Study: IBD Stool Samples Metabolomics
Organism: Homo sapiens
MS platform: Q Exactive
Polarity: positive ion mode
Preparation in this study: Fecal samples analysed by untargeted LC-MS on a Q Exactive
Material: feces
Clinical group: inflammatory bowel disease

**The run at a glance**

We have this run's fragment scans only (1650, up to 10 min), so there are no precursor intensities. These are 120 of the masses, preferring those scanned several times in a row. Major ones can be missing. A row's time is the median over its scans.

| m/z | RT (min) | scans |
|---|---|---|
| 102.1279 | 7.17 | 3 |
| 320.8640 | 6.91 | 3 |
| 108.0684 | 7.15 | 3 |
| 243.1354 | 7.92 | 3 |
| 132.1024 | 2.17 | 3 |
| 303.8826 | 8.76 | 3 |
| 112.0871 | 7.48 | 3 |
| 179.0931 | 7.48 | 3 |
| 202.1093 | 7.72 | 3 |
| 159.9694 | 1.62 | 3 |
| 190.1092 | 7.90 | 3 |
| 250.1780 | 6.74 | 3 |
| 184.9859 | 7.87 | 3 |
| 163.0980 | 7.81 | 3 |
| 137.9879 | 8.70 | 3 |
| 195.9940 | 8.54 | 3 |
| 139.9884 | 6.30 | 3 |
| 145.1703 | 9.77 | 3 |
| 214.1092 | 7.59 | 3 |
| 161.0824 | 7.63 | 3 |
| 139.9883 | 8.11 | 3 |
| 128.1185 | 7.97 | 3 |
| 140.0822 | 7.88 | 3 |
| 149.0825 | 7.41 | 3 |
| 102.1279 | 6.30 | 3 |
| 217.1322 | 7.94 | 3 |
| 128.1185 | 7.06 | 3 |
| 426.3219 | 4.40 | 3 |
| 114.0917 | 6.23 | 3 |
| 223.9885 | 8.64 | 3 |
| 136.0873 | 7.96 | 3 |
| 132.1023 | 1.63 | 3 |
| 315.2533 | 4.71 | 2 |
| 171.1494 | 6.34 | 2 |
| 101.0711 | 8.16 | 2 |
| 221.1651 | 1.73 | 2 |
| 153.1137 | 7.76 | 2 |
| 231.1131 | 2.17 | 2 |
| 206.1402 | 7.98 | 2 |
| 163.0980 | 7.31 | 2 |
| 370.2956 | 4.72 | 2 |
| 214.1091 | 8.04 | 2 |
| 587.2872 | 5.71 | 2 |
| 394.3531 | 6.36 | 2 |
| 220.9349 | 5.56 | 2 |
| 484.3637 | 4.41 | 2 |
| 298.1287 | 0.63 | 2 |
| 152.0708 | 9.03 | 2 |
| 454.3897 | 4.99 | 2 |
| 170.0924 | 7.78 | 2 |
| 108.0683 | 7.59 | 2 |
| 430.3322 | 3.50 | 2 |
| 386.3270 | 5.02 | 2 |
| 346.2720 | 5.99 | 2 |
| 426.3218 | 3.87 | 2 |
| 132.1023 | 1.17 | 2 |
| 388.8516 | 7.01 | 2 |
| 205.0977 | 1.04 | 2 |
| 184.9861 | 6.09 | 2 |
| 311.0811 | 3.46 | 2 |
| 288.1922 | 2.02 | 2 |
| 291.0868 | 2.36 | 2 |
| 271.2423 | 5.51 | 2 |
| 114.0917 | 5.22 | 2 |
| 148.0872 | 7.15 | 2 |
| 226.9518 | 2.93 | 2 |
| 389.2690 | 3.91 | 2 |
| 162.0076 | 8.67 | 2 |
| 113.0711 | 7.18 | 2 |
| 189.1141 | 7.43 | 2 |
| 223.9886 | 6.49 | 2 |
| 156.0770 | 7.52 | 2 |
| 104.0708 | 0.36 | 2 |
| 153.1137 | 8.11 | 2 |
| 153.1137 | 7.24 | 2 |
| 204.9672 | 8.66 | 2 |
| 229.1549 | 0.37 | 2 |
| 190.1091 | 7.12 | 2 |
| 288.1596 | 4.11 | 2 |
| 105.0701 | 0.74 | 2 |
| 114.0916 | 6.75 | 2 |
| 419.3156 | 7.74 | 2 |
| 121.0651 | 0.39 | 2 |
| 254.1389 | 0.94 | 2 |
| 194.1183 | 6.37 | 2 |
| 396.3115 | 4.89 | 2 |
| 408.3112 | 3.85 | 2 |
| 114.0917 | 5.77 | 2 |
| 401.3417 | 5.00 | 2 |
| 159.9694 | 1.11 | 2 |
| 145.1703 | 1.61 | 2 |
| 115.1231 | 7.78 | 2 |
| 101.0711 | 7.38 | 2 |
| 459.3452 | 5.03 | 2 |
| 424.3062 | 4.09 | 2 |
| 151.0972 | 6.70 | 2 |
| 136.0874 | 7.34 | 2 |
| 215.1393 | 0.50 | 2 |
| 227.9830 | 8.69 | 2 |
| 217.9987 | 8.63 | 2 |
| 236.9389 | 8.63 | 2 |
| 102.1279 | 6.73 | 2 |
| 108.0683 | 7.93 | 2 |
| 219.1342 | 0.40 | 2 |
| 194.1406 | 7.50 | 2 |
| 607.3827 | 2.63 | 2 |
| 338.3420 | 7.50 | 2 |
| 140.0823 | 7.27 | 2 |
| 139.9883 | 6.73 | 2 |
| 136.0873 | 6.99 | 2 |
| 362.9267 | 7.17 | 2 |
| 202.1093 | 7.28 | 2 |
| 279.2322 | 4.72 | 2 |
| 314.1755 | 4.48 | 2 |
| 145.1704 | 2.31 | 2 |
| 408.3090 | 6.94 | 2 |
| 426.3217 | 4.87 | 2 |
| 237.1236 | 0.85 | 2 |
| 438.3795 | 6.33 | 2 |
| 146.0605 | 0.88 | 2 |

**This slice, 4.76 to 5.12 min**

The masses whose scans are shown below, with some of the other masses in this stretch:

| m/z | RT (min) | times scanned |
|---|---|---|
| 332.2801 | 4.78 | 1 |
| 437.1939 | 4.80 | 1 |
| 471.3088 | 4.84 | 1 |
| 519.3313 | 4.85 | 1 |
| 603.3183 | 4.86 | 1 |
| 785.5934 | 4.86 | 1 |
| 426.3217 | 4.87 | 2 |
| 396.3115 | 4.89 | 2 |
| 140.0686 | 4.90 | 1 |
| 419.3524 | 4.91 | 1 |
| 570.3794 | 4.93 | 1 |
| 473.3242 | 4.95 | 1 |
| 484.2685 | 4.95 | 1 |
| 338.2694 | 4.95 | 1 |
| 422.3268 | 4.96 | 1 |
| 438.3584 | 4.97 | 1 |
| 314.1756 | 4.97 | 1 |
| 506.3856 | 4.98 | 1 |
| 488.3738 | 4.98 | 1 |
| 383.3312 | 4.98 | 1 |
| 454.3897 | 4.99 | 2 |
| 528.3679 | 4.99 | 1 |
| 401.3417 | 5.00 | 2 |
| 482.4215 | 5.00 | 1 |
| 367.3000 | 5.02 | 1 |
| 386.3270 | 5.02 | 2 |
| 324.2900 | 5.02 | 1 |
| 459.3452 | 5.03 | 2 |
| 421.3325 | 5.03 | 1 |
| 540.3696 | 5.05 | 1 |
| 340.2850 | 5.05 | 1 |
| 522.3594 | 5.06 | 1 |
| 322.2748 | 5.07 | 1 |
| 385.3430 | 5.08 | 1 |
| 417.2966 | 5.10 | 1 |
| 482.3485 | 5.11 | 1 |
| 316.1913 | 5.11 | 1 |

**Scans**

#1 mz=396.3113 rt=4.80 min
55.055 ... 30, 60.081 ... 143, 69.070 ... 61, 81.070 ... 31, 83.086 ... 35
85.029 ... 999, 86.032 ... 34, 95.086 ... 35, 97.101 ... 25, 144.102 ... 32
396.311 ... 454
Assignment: [M+H]+ of CAR 16:2, C23H41NO4 (rule-based lipid annotation).
Peak assignments: m/z 60.081 C3H10N+; m/z 69.070 C5H9+; m/z 85.029 C4H5O2+; m/z 396.311 C23H42NO4+ (precursor)

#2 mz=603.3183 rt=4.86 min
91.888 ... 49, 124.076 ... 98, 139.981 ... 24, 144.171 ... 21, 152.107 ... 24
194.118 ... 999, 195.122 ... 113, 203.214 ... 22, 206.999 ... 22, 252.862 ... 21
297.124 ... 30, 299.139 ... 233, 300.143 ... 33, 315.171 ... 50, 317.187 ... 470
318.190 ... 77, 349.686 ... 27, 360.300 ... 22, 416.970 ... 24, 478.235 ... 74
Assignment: Likely formula C34H42N4O6 ([M+H]+, ion C34H43N4O6+).
Peak assignments: m/z 124.076 C7H10NO+; m/z 194.118 C11H16NO2+; m/z 299.139 C17H19N2O3+; m/z 315.171 C18H23N2O3+; m/z 317.187 C18H25N2O3+; m/z 478.235 C27H32N3O5+

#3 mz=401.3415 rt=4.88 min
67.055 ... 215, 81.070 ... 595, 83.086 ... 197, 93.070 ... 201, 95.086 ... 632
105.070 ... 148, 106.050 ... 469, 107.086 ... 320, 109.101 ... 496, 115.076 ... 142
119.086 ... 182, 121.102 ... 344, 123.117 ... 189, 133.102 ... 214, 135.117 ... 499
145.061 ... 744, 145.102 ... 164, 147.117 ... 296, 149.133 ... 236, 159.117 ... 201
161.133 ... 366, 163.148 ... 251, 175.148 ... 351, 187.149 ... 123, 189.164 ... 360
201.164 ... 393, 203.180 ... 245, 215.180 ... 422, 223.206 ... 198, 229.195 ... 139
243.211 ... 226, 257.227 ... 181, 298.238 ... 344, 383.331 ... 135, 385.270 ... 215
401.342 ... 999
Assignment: The ion is C27H45O2+.
Peak assignments: m/z 67.055 C5H7+; m/z 81.070 C6H9+; m/z 83.086 C6H11+; m/z 93.070 C7H9+; m/z 95.086 C7H11+; m/z 105.070 C8H9+; m/z 107.086 C8H11+; m/z 109.101 C8H13+; m/z 115.076 C6H11O2+; m/z 119.086 C9H11+; m/z 121.102 C9H13+; m/z 123.117 C9H15+; m/z 133.102 C10H13+; m/z 135.117 C10H15+; m/z 145.102 C11H13+; m/z 147.117 C11H15+; m/z 149.133 C11H17+; m/z 159.117 C12H15+; m/z 161.133 C12H17+; m/z 163.148 C12H19+; m/z 175.148 C13H19+; m/z 187.149 C14H19+; m/z 189.164 C14H21+; m/z 201.164 C15H21+; m/z 203.180 C15H23+; m/z 215.180 C16H23+; m/z 223.206 C15H27O+; m/z 229.195 C17H25+; m/z 243.211 C18H27+; m/z 257.227 C19H29+; m/z 383.331 C27H43O+ (loss of H2O); m/z 401.342 C27H45O2+ (precursor)

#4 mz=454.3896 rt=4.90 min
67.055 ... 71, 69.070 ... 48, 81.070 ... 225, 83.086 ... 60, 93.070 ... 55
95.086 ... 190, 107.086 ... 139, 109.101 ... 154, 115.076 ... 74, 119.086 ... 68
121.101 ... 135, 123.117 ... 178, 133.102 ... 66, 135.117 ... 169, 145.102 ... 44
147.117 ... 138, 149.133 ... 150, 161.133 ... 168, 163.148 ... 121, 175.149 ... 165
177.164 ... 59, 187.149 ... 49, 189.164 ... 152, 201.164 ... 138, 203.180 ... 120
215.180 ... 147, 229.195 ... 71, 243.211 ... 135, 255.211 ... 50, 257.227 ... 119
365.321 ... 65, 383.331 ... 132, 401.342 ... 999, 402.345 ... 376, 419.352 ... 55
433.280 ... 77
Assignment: Likely formula C27H48O4 ([M+NH4]+, ion C27H52NO4+). Class: Steroids and steroid derivatives.
Peak assignments: m/z 67.055 C5H7+; m/z 69.070 C5H9+; m/z 81.070 C6H9+; m/z 83.086 C6H11+; m/z 93.070 C7H9+; m/z 95.086 C7H11+; m/z 107.086 C8H11+; m/z 109.101 C8H13+; m/z 115.076 C6H11O2+; m/z 119.086 C9H11+; m/z 121.101 C9H13+; m/z 123.117 C9H15+; m/z 133.102 C10H13+; m/z 135.117 C10H15+; m/z 145.102 C11H13+; m/z 147.117 C11H15+; m/z 149.133 C11H17+; m/z 161.133 C12H17+; m/z 163.148 C12H19+; m/z 175.149 C13H19+; m/z 177.164 C13H21+; m/z 187.149 C14H19+; m/z 189.164 C14H21+; m/z 201.164 C15H21+; m/z 203.180 C15H23+; m/z 215.180 C16H23+; m/z 229.195 C17H25+; m/z 243.211 C18H27+; m/z 365.321 C27H41+; m/z 383.331 C27H43O+; m/z 401.342 C27H45O2+ (loss of 2 H2O + NH3); m/z 419.352 C27H47O3+ (loss of H2O + NH3)

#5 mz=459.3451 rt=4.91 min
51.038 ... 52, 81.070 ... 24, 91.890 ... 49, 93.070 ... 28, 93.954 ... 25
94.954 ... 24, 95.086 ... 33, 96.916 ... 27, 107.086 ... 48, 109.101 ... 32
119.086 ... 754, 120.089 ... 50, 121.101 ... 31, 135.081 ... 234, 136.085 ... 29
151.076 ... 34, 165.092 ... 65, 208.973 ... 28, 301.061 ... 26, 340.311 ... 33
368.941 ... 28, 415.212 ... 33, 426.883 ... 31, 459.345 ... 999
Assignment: Elutes with scan 4, and together they fit one molecule, C27H48O4, as [M+NH4]+ there and [M+Na]+ here. That would make the ion C27H48NaO4+.
Peak assignments: m/z 95.086 C7H11+; m/z 107.086 C8H11+; m/z 109.101 C8H13+; m/z 119.086 C9H11+; m/z 121.101 C9H13+; m/z 135.081 C9H11O+; m/z 151.076 C9H11O2+; m/z 165.092 C10H13O2+; m/z 459.345 C27H48NaO4+ (precursor)

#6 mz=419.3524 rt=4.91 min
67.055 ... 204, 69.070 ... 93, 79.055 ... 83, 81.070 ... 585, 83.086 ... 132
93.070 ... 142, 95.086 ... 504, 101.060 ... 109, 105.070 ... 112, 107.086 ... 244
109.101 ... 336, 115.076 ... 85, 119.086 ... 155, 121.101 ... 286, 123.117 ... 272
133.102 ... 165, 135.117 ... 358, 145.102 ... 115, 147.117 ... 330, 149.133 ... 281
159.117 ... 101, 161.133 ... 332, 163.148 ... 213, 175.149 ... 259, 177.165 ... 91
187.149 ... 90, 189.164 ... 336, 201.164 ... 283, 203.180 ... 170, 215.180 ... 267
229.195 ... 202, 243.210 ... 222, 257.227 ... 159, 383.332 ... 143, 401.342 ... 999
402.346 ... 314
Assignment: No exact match. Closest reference: 3-hydroxy-5-cholestenoic acid, CC(CCCC(C)C1CCC2C3CC=C4CC(O)CCC4(C)C3CCC12C)C(=O)O ([M+H]+ 417.3363), shifted by +2.0157 (+H2). (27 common, 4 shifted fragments) Formula C27H46O3, [M+H]+. Likely change: two more hydrogens (a reduced form). Treat the relationship as a lead only.
Peak assignments: m/z 81.070 C6H9+; m/z 83.086 C6H11+; m/z 93.070 C7H9+; m/z 95.086 C7H11+; m/z 105.070 C8H9+; m/z 107.086 C8H11+; m/z 109.101 C8H13+; m/z 119.086 C9H11+; m/z 121.101 C9H13+; m/z 123.117 C9H15+; m/z 133.102 C10H13+; m/z 135.117 C10H15+; m/z 145.102 C11H13+; m/z 147.117 C11H15+; m/z 149.133 C11H17+; m/z 159.117 C12H15+; m/z 161.133 C12H17+; m/z 163.148 C12H19+; m/z 175.149 C13H19+; m/z 177.165 C13H21+; m/z 187.149 C14H19+; m/z 189.164 C14H21+; m/z 201.164 C15H21+; m/z 203.180 C15H23+; m/z 215.180 C16H23+; m/z 229.195 C17H25+; m/z 243.210 C18H27+; m/z 257.227 C19H29+; m/z 383.332 C27H43O+ (loss of 2 H2O); m/z 401.342 C27H45O2+ (loss of H2O)

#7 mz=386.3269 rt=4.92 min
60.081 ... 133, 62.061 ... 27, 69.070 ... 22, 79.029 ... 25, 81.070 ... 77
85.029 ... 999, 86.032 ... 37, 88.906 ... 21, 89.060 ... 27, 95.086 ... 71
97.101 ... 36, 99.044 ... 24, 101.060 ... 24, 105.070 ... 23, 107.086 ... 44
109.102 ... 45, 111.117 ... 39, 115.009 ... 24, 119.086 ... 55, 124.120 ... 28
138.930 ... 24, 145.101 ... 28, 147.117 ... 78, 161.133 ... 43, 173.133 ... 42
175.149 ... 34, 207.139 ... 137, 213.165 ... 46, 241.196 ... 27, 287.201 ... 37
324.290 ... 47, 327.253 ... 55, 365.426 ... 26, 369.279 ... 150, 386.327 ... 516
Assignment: CAR 15:0, C22H43NO4, [M+H]+; acylcarnitine by its class-specific fragments.
Peak assignments: m/z 60.081 C3H10N+; m/z 81.070 C6H9+; m/z 85.029 C4H5O2+; m/z 95.086 C7H11+; m/z 107.086 C8H11+; m/z 109.102 C8H13+; m/z 119.086 C9H11+; m/z 147.117 C11H15+; m/z 161.133 C12H17+; m/z 173.133 C13H17+; m/z 207.139 C13H19O2+; m/z 324.290 C20H38NO2+ (loss of C2H6O2); m/z 386.327 C22H44NO4+ (precursor)

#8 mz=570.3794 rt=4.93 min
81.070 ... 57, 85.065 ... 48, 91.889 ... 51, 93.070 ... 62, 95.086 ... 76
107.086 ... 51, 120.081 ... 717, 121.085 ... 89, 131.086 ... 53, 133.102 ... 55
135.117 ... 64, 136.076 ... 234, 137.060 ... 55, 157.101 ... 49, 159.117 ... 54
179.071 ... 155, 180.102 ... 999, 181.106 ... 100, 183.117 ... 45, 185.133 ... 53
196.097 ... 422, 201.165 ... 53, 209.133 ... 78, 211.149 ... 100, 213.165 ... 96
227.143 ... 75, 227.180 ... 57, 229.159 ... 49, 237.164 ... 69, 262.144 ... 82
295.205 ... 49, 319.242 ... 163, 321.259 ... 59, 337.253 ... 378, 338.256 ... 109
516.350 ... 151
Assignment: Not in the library, but it fragments like Phe-CA (CC(CCC(=O)NC(Cc1ccccc1)C(=O)O)C1CCC2C3C(O)CC4CC(O)CCC4(C)C3CC(O)C12C) offset by +14.0157 = +CH2. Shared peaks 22, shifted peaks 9. Likely C34H51NO6, observed as [M+H]+. The scaffold is a hypothesis.
Peak assignments: m/z 95.086 C7H11+; m/z 107.086 C8H11+; m/z 120.081 C8H10N+; m/z 133.102 C10H13+; m/z 157.101 C12H13+; m/z 159.117 C12H15+; m/z 180.102 C10H14NO2+; m/z 183.117 C14H15+; m/z 185.133 C14H17+; m/z 201.165 C15H21+; m/z 209.133 C16H17+; m/z 211.149 C16H19+; m/z 213.165 C16H21+; m/z 227.143 C16H19O+; m/z 227.180 C17H23+; m/z 229.159 C16H21O+; m/z 237.164 C18H21+; m/z 262.144 C15H20NO3+; m/z 319.242 C24H31+; m/z 337.253 C24H33O+; m/z 516.350 C34H46NO3+ (loss of 3 H2O)

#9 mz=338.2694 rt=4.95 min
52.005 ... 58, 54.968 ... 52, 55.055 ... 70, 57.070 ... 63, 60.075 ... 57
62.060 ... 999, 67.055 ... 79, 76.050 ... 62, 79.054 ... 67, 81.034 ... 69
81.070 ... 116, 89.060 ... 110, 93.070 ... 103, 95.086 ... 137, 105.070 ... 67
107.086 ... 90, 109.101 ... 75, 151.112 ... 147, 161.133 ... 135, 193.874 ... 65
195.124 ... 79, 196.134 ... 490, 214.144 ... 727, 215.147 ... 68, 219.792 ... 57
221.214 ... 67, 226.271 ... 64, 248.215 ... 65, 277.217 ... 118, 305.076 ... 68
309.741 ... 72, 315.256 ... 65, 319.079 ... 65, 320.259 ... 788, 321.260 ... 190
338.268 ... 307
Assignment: The ion is C20H36NO3+.
Peak assignments: m/z 55.055 C4H7+; m/z 57.070 C4H9+; m/z 62.060 C2H8NO+; m/z 67.055 C5H7+; m/z 79.054 C6H7+; m/z 81.034 C5H5O+; m/z 81.070 C6H9+; m/z 93.070 C7H9+; m/z 95.086 C7H11+; m/z 105.070 C8H9+; m/z 107.086 C8H11+; m/z 109.101 C8H13+; m/z 151.112 C10H15O+; m/z 161.133 C12H17+; m/z 196.134 C11H18NO2+; m/z 214.144 C11H20NO3+; m/z 277.217 C18H29O2+ (loss of C2H7NO); m/z 320.259 C20H34NO2+ (loss of H2O); m/z 338.268 C20H36NO3+ (precursor)

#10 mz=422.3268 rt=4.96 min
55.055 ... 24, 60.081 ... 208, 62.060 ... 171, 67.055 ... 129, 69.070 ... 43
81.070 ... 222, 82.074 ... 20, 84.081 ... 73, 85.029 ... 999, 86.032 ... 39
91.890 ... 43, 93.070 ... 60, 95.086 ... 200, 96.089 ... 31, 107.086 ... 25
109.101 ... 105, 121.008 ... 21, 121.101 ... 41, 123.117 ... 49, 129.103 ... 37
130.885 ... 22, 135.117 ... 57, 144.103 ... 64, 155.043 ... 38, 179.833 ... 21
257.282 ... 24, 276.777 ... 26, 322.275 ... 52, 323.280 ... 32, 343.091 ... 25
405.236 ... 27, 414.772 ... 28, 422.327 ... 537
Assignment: The ion is C25H44NO4+.
Peak assignments: m/z 60.081 C3H10N+; m/z 62.060 C2H8NO+; m/z 67.055 C5H7+; m/z 69.070 C5H9+; m/z 81.070 C6H9+; m/z 84.081 C5H10N+; m/z 85.029 C4H5O2+; m/z 93.070 C7H9+; m/z 95.086 C7H11+; m/z 109.101 C8H13+; m/z 121.101 C9H13+; m/z 123.117 C9H15+; m/z 135.117 C10H15+; m/z 144.103 C7H14NO2+; m/z 322.275 C20H36NO2+; m/z 422.327 C25H44NO4+ (precursor)

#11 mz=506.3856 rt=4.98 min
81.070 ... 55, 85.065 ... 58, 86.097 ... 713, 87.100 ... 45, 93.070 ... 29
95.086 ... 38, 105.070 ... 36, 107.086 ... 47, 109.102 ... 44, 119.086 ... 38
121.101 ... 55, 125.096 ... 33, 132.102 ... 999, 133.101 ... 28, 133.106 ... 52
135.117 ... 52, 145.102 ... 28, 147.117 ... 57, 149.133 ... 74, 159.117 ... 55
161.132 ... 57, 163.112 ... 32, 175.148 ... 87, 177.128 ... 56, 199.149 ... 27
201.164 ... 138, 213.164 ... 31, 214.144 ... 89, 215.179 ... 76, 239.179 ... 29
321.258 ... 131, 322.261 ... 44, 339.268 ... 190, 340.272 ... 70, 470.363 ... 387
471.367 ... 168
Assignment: Likely leucinodeoxycholic acid, CC(C)CC(NC(=O)CCC(C)C1CCC2C3CCC4CC(O)CCC4(C)C3CC(O)C12C)C(=O)O or a close isomer (C30H51NO5, [M+H]+).
Peak assignments: m/z 81.070 C6H9+; m/z 85.065 C5H9O+; m/z 86.097 C5H12N+; m/z 107.086 C8H11+; m/z 109.102 C8H13+; m/z 121.101 C9H13+; m/z 132.102 C6H14NO2+; m/z 135.117 C10H15+; m/z 147.117 C11H15+; m/z 149.133 C11H17+; m/z 159.117 C12H15+; m/z 161.132 C12H17+; m/z 175.148 C13H19+; m/z 177.128 C12H17O+; m/z 201.164 C15H21+; m/z 214.144 C11H20NO3+; m/z 215.179 C16H23+; m/z 470.363 C30H48NO3+ (loss of 2 H2O)

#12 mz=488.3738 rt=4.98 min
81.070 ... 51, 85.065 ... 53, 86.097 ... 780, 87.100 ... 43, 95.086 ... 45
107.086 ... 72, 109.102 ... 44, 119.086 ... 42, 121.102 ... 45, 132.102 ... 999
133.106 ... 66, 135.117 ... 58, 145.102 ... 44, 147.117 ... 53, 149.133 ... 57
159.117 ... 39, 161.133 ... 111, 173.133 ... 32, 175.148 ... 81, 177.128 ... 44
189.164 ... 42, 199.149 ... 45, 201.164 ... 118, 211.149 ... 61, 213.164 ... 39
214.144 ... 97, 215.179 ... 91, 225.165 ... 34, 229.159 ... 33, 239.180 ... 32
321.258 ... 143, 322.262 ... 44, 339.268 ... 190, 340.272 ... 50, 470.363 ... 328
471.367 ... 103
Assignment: Appears at about the same time as scan 11, and together they fit one molecule, C30H51NO5, as [M+H]+ there and [M+H-H2O]+ here. Tentatively leucinodeoxycholic acid, CC(C)CC(NC(=O)CCC(C)C1CCC2C3CCC4CC(O)CCC4(C)C3CC(O)C12C)C(=O)O or a related isomer (C30H51NO5, [M+H-H2O]+). Class: Steroids and steroid derivatives.
Peak assignments: m/z 81.070 C6H9+; m/z 85.065 C5H9O+; m/z 86.097 C5H12N+; m/z 95.086 C7H11+; m/z 107.086 C8H11+; m/z 109.102 C8H13+; m/z 119.086 C9H11+; m/z 121.102 C9H13+; m/z 132.102 C6H14NO2+; m/z 135.117 C10H15+; m/z 145.102 C11H13+; m/z 147.117 C11H15+; m/z 149.133 C11H17+; m/z 161.133 C12H17+; m/z 175.148 C13H19+; m/z 177.128 C12H17O+; m/z 189.164 C14H21+; m/z 199.149 C15H19+; m/z 201.164 C15H21+; m/z 211.149 C16H19+; m/z 214.144 C11H20NO3+; m/z 215.179 C16H23+; m/z 339.268 C24H35O+; m/z 470.363 C30H48NO3+ (loss of H2O)

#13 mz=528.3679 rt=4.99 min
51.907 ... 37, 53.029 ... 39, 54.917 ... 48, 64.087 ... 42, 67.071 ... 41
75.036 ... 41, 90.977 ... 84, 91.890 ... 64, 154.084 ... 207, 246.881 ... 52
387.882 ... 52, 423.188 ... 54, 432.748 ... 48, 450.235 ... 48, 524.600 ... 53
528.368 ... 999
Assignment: Elutes with scan 11, and the two masses fit one molecule, C30H51NO5, as [M+H]+ there and [M+Na]+ here. So this ion is probably C30H51NNaO5+.

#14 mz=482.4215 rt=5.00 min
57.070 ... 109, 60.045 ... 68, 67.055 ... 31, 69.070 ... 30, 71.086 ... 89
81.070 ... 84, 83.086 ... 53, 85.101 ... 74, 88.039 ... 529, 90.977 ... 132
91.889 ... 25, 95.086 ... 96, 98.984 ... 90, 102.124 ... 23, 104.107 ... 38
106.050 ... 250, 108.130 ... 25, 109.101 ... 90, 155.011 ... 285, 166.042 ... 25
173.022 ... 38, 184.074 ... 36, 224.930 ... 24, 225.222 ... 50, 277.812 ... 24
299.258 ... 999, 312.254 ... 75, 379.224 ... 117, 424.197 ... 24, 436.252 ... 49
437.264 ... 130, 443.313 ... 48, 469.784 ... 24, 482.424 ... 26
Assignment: Candidate ion formulas, none certain: C29H56NO4+ 0.51. Assuming C29H56NO4+: assigned ions: 312.254 C18H34NO3+, 299.258 C18H35O3+, 225.222 C15H29O+, 109.101 C8H13+, 106.050 C3H8NO3+, 95.086 C7H11+, 88.039 C3H6NO2+, 85.101 C6H13+, 83.086 C6H11+, 81.070 C6H9+, 71.086 C5H11+, 60.045 C2H6NO+, 57.070 C4H9+. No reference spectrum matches.

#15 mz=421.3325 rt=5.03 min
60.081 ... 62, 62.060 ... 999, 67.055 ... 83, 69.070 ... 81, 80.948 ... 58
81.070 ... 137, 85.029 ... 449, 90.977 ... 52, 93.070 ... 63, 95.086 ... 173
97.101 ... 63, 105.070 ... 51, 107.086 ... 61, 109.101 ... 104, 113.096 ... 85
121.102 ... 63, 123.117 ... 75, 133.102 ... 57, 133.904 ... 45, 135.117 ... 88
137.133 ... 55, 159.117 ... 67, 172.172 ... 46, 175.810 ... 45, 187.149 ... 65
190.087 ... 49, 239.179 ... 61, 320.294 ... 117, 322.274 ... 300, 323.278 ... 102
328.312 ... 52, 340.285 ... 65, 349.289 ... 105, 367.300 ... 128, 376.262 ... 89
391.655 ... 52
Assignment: Fragments with one fitting formula: 159.117 C12H15+, 137.133 C10H17+, 135.117 C10H15+, 133.102 C10H13+, 123.117 C9H15+, 121.102 C9H13+, 113.096 C7H13O+, 109.101 C8H13+, 107.086 C8H11+, 105.070 C8H9+, 97.101 C7H13+, 95.086 C7H11+, 93.070 C7H9+, 85.029 C4H5O2+, 81.070 C6H9+, 69.070 C5H9+, 67.055 C5H7+, 62.060 C2H8NO+, 60.081 C3H10N+. No confident formula. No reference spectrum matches.

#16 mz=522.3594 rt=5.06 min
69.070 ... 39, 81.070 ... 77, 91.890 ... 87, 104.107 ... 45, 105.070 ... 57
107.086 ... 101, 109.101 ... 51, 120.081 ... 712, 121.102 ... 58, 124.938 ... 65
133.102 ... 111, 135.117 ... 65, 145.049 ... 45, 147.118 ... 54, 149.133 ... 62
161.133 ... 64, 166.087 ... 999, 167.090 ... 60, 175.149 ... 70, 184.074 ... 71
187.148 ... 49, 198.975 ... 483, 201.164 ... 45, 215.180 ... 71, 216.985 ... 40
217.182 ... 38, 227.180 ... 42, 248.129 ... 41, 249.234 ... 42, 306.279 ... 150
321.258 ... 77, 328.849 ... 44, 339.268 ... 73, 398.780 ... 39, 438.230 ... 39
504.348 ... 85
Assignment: Best ion formula, uncertain: C33H48NO4+.
Peak assignments: m/z 81.070 C6H9+; m/z 104.107 C5H14NO+; m/z 105.070 C8H9+; m/z 107.086 C8H11+; m/z 109.101 C8H13+; m/z 120.081 C8H10N+; m/z 121.102 C9H13+; m/z 133.102 C10H13+; m/z 135.117 C10H15+; m/z 145.049 C6H9O4+; m/z 147.118 C11H15+; m/z 149.133 C11H17+; m/z 161.133 C12H17+; m/z 166.087 C9H12NO2+; m/z 175.149 C13H19+; m/z 187.148 C14H19+; m/z 201.164 C15H21+; m/z 215.180 C16H23+; m/z 227.180 C17H23+; m/z 248.129 C14H18NO3+; m/z 321.258 C24H33+; m/z 339.268 C24H35O+; m/z 504.348 C33H46NO3+ (loss of H2O)

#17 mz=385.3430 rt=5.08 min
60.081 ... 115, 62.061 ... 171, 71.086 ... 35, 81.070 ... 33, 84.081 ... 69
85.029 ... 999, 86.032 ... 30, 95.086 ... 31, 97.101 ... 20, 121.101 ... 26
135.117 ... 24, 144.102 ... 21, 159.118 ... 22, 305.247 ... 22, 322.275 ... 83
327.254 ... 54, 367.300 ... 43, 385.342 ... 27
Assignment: Best ion formula, uncertain: C22H45N2O3+.
Peak assignments: m/z 60.081 C3H10N+; m/z 62.061 C2H8NO+; m/z 84.081 C5H10N+; m/z 85.029 C4H5O2+; m/z 322.275 C20H36NO2+; m/z 385.342 C22H45N2O3+ (precursor)

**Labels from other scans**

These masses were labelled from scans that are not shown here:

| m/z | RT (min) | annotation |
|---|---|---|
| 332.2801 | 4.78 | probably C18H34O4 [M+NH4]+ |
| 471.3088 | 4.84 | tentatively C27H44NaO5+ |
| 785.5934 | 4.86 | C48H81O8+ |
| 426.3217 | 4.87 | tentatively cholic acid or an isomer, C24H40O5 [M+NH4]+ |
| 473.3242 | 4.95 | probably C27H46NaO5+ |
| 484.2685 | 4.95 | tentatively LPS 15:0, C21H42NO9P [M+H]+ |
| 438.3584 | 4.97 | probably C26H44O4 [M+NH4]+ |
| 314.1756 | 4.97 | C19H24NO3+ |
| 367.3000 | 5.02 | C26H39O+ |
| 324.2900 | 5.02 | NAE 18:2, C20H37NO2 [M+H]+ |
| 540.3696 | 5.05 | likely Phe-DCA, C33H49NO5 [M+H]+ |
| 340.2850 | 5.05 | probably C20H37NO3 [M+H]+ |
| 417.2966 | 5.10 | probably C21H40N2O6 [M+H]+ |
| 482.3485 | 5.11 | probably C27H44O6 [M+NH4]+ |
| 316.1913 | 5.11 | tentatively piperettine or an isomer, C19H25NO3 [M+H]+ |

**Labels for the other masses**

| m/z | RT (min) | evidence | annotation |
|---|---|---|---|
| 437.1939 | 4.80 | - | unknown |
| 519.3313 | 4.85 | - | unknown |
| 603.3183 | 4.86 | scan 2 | probably C34H42N4O6 [M+H]+ |
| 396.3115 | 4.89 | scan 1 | CAR 16:2, C23H41NO4 [M+H]+ |
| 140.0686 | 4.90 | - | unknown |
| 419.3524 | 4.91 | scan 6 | probably C27H46O3 [M+H]+ |
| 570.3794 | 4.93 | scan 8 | probably C34H51NO6 [M+H]+ |
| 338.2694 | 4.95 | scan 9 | C20H36NO3+ |
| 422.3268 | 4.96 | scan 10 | C25H44NO4+ |
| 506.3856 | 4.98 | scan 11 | likely leucinodeoxycholic acid or an isomer, C30H51NO5 [M+H]+ |
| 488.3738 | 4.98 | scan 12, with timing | probably [M+H-H2O]+ of the molecule that gives 506.3856 (likely leucinodeoxycholic acid or an isomer) |
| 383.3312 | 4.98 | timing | probably [M+H-2H2O]+ of the molecule that gives 419.3524 (C27H46O3) |
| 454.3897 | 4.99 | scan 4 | probably C27H48O4 [M+NH4]+ |
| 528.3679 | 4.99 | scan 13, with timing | probably [M+Na]+ of the molecule that gives 506.3856 (likely leucinodeoxycholic acid or an isomer) |
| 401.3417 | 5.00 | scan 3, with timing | probably [M+H-2H2O]+ of the molecule that gives 454.3897 (C27H48O4) |
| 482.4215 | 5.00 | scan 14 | unknown |
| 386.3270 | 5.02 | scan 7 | CAR 15:0, C22H43NO4 [M+H]+ |
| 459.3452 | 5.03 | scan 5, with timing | probably [M+Na]+ of the molecule that gives 454.3897 (C27H48O4) |
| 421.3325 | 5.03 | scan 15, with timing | probably [M+H]+ of the molecule that gives 438.3584 (C26H44O4) |
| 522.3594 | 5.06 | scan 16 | tentatively C33H48NO4+ |
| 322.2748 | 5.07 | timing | probably [M+H-H2O]+ of the molecule that gives 340.2850 (C20H37NO3) |
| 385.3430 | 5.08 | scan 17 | tentatively C22H45N2O3+ |

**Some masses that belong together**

- At 4.91 min, 2 masses probably come from one molecule, C27H46O3: 419.3524 [M+H]+ and 383.3312 [M+H-2H2O]+.
- At 4.97 min, 2 masses probably come from one molecule, C26H44O4: 438.3584 [M+NH4]+ and 421.3325 [M+H]+.
- At 4.98 min, 3 masses probably come from one molecule, likely leucinodeoxycholic acid or an isomer (C30H51NO5): 506.3856 [M+H]+, 528.3679 [M+Na]+ and 488.3738 [M+H-H2O]+.
- At 4.99 min, 3 masses probably come from one molecule, C27H48O4: 454.3897 [M+NH4]+, 459.3452 [M+Na]+ and 401.3417 [M+H-2H2O]+.
- At 5.05 min, 2 masses probably come from one molecule, C20H37NO3: 340.2850 [M+H]+ and 322.2748 [M+H-H2O]+.